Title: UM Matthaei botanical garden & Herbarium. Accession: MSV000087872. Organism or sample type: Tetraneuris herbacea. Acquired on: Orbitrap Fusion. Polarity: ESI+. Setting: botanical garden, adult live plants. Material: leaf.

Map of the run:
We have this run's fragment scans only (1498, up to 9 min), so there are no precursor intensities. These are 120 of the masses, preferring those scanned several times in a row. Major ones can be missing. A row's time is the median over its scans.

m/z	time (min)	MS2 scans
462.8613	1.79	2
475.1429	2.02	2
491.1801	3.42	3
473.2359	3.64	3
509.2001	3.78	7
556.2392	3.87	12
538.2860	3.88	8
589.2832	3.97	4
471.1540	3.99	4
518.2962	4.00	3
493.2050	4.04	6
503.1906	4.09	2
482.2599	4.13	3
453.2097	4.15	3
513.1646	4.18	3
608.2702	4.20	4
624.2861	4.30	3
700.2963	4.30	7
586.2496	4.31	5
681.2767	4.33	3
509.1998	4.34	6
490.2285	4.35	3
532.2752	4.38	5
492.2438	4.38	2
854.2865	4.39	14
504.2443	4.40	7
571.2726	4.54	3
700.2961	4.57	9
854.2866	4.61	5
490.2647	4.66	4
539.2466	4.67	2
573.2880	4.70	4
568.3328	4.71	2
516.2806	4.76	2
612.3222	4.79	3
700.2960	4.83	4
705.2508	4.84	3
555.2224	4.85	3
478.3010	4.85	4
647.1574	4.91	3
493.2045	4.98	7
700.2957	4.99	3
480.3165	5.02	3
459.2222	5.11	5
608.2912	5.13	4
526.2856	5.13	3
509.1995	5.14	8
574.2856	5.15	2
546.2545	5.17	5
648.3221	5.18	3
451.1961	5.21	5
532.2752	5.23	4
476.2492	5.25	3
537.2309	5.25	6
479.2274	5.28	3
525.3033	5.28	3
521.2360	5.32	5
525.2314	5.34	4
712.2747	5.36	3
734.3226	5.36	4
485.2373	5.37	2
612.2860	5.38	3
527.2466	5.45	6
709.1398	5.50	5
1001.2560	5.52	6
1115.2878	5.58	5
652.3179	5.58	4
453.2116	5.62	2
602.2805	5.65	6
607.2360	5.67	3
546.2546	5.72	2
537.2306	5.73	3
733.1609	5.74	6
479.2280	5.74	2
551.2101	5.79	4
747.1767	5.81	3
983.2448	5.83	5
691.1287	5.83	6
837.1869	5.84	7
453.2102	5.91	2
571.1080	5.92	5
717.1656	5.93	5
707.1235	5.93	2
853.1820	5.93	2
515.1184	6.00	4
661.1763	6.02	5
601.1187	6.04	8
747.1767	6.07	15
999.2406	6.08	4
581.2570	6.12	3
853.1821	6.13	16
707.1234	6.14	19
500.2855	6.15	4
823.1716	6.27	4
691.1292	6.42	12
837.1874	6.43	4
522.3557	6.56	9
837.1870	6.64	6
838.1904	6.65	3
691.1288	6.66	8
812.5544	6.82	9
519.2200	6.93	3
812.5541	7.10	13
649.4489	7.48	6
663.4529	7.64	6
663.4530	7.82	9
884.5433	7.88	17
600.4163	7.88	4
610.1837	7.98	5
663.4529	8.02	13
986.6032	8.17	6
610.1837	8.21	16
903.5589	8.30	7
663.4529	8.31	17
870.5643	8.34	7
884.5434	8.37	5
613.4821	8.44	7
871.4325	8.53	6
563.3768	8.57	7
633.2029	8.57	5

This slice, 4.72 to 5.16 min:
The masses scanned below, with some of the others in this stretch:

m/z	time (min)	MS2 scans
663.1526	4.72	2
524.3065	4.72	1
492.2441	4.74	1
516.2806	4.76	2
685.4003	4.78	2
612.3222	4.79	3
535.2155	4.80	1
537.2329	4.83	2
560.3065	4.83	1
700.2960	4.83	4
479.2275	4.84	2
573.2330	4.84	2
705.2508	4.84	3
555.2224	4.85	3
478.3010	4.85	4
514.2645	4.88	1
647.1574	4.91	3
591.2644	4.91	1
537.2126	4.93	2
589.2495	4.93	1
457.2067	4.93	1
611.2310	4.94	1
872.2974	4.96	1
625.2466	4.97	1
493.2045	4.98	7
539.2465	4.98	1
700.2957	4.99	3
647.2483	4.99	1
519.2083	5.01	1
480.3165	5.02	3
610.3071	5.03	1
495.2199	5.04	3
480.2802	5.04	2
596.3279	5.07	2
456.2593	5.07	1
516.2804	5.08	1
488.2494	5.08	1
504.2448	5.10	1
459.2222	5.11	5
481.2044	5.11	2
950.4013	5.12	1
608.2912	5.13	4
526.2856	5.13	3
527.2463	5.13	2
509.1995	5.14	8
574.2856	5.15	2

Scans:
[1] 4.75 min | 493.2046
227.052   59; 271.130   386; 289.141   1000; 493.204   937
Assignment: Likely formula C23H34O10 ([M+Na]+, ion C23H34NaO10+).

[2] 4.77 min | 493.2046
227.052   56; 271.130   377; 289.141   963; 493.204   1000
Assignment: Likely formula C23H34O10 ([M+Na]+, ion C23H34NaO10+).

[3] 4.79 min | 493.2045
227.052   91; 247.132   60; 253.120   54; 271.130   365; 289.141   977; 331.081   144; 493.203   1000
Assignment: Likely formula C23H34O10 ([M+Na]+, ion C23H34NaO10+).

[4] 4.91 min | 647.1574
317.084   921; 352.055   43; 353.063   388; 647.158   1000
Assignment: [M+Na]+ of C28H32O16; a weak lead is COc1cc(O)c2c(=O)c(OC3OC(CO)C(O)C(O)C3OC3OCC(O)C(O)C3O)c(-c3ccc(O)c(OC)c3)oc2c1 or something close to it.

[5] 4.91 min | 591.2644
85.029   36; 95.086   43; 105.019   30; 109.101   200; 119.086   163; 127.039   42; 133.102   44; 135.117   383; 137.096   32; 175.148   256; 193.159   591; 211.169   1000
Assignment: The ion is C27H43O14+. Likely class: Fatty Acyls.

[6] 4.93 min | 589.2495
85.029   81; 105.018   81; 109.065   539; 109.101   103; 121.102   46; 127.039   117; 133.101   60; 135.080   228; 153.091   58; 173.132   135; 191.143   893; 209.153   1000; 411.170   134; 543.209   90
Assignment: Likely formula C27H40O14 ([M+H]+, ion C27H41O14+).

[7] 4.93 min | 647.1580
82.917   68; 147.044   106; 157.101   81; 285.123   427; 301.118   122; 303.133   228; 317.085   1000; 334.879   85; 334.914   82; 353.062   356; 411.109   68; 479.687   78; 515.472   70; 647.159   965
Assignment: The ion is C28H32NaO16+.
Structure candidates for C28H32O16 [M+Na]+, most likely first: COc1ccc(-c2oc3cc(OC4OC(COC5OCC(O)C(O)C5O)C(O)C(O)C4O)cc(O)c3c(=O)c2OC)cc1O 0.14 | COc1cc(O)c2c(=O)c(OC3OC(CO)C(OC4OCC(O)C(O)C4O)C(O)C3O)c(-c3ccc(O)c(OC)c3)oc2c1 0.06 | COc1cc(O)c2c(=O)c(O)c(-c3ccc(OC4OC(CO)C(O)C(O)C4OC4OCC(O)(CO)C4O)c(OC)c3)oc2c1 0.05 | COc1ccc(-c2oc3cc(OC4OC(COC5OC(CO)C(O)C5O)C(O)C(O)C4O)cc(O)c3c(=O)c2OC)cc1O 0.04 | something else 0.71

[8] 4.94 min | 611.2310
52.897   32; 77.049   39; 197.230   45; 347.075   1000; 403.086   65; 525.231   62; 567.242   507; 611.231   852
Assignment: Comes out with scan 6, and the two masses fit one molecule, C27H40O14, as [M+H]+ there and [M+Na]+ here. So this ion is probably C27H40NaO14+.

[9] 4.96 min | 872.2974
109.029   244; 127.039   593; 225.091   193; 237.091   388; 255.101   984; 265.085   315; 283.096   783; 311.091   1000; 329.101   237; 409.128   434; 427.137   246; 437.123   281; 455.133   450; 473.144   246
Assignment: Best ion formula, uncertain: C40H51NNaO19+. This ion alone may not settle the call.

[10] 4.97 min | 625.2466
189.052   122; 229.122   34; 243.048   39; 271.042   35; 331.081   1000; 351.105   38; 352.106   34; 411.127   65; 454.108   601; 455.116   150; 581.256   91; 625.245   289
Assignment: Best ion formula, uncertain: C28H42NaO14+. This ion alone may not settle the call.

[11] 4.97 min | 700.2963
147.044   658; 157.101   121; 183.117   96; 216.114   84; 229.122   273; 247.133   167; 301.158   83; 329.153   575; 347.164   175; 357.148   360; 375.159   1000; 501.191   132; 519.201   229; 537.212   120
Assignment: Likely formula C36H42O13 ([M+NH4]+, ion C36H46NO13+).

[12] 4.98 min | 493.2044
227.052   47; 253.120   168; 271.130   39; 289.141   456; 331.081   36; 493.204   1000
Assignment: Likely formula C23H34O10 ([M+Na]+, ion C23H34NaO10+).

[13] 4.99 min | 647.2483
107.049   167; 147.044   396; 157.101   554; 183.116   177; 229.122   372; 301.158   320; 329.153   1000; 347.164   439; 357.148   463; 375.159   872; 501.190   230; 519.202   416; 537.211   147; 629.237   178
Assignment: Appears at about the same time as scan 11, and together they fit one molecule, C36H42O13, as [M+NH4]+ there and [M+H-2H2O]+ here. The ion is then C36H39O11+.

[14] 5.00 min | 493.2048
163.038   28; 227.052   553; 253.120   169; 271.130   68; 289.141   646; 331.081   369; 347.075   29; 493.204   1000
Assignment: Likely formula C23H34O10 ([M+Na]+, ion C23H34NaO10+).

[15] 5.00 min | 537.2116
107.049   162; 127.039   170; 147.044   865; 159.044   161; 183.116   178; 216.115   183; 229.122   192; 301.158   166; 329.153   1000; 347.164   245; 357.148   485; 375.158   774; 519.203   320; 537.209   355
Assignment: The ion is C30H33O9+.

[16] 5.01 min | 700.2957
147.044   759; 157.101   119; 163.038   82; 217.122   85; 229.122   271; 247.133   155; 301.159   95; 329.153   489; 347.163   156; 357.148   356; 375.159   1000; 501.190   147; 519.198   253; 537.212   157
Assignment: The ion is C36H46NO13+.

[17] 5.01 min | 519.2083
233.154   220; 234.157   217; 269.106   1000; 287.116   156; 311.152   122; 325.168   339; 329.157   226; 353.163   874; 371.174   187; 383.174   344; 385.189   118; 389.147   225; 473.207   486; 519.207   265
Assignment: Best ion formula, uncertain: C23H35O13+. This ion alone may not settle the call.

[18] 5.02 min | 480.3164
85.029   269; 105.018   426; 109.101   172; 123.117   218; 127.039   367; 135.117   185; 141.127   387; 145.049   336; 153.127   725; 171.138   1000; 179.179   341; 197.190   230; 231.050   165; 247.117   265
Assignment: Likely formula C23H42O9 ([M+NH4]+, ion C23H46NO9+).

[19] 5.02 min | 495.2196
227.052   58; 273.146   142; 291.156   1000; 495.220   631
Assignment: Likely formula C23H36O10 ([M+Na]+, ion C23H36NaO10+).

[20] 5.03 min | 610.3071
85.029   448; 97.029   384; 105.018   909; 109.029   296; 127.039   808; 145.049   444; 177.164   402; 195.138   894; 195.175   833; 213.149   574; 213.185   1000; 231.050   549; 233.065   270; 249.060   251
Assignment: Best ion formula, uncertain: C27H48NO14+.

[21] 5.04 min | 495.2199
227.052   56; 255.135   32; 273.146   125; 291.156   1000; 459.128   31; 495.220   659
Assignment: Likely formula C23H36O10 ([M+Na]+, ion C23H36NaO10+).

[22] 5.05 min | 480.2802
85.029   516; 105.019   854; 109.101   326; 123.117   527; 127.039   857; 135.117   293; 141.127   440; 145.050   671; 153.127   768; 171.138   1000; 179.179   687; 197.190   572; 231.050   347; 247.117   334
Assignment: Likely formula C22H38O10 ([M+NH4]+, ion C22H42NO10+).

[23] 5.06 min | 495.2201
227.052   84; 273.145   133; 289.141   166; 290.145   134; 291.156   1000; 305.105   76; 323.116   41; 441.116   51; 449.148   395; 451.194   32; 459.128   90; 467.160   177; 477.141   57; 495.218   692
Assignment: Best ion formula, uncertain: C23H36NaO10+.

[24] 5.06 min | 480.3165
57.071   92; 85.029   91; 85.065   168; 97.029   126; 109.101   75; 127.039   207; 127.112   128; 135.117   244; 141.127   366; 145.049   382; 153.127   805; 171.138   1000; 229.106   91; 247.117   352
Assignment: Likely formula C23H42O9 ([M+NH4]+, ion C23H46NO9+).

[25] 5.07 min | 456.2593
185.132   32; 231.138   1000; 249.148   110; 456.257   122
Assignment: Best ion formula, uncertain: C23H38NO8+. A better scan would help confirm this.

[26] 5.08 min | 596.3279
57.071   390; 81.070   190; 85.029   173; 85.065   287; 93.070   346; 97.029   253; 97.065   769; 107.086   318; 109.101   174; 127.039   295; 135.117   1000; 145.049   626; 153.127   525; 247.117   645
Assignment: Likely formula C27H46O13 ([M+NH4]+, ion C27H50NO13+).

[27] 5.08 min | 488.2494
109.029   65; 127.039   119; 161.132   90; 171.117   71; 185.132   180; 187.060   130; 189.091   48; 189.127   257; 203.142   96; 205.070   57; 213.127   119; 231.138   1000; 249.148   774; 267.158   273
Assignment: Likely formula C23H34O10 ([M+NH4]+, ion C23H38NO10+).

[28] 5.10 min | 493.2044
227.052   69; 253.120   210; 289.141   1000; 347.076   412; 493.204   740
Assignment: The ion is C23H34NaO10+.

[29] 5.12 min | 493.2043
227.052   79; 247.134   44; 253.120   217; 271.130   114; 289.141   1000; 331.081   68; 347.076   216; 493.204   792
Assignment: Likely formula C23H34O10 ([M+Na]+, ion C23H34NaO10+).

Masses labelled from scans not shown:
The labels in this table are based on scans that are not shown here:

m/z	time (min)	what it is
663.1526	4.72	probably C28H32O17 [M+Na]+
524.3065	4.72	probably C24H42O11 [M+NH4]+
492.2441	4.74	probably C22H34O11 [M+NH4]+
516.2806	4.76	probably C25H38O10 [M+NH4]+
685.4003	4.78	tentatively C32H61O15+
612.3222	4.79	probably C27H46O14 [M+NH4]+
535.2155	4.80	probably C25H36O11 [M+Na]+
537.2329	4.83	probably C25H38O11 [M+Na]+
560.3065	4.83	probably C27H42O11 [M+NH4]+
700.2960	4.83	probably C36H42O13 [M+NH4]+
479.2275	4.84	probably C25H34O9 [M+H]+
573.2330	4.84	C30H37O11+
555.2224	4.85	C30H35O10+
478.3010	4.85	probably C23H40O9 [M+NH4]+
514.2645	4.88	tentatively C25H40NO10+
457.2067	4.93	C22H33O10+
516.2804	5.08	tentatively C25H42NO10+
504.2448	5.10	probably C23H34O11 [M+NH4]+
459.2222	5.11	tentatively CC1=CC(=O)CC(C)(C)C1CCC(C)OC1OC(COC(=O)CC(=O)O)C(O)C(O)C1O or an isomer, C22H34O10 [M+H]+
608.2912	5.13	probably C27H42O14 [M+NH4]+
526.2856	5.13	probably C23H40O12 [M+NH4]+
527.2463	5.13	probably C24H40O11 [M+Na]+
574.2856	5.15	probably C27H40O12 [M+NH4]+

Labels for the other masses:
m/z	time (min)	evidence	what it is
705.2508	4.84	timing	probably [M+Na]+ of the molecule that gives 700.2960 (C36H42O13)
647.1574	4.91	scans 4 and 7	tentatively COc1cc(O)c2c(=O)c(OC3OC(CO)C(O)C(O)C3OC3OCC(O)C(O)C3O)c(-c3ccc(O)c(OC)c3)oc2c1 or an isomer, C28H32O16 [M+Na]+
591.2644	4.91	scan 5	C27H43O14+
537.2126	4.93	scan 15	C30H33O9+
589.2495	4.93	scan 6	probably C27H40O14 [M+H]+
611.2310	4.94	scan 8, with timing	probably [M+Na]+ of the molecule that gives 589.2495 (C27H40O14)
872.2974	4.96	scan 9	tentatively C40H51NNaO19+
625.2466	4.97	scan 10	tentatively C28H42NaO14+
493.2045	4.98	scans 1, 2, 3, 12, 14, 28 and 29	probably C23H34O10 [M+Na]+
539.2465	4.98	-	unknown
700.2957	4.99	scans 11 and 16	probably C36H42O13 [M+NH4]+
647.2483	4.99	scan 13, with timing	probably [M+H-2H2O]+ of the molecule that gives 700.2957 (C36H42O13)
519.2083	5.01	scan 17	tentatively C23H35O13+
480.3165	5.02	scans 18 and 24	probably C23H42O9 [M+NH4]+
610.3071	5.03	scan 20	tentatively C27H48NO14+
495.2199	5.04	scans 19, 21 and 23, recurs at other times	probably C23H36O10 [M+Na]+ (perhaps background, or a peak's tail)
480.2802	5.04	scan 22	probably C22H38O10 [M+NH4]+
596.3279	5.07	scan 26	probably C27H46O13 [M+NH4]+
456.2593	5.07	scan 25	tentatively C23H38NO8+
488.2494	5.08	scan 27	probably C23H34O10 [M+NH4]+
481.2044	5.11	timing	probably [M+Na]+ of the molecule that gives 459.2222 (C22H34O10)
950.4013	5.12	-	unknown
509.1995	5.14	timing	probably [M+Na]+ of the molecule that gives 504.2448 (C23H34O11)

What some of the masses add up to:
- At 4.83 min, 2 masses probably come from one molecule, C36H42O13: 700.2960 [M+NH4]+ and 705.2508 [M+Na]+.
- At 4.93 min, 2 masses probably come from one molecule, C27H40O14: 589.2495 [M+H]+ and 611.2310 [M+Na]+.
- At 4.99 min, 2 masses probably come from one molecule, C36H42O13: 700.2957 [M+NH4]+ and 647.2483 [M+H-2H2O]+.
- At 5.10 min, 2 masses probably come from one molecule, C23H34O11: 504.2448 [M+NH4]+ and 509.1995 [M+Na]+.
- At 5.11 min, 2 masses probably come from one molecule, tentatively CC1=CC(=O)CC(C)(C)C1CCC(C)OC1OC(COC(=O)CC(=O)O)C(O)C(O)C1O or an isomer (C22H34O10): 459.2222 [M+H]+ and 481.2044 [M+Na]+.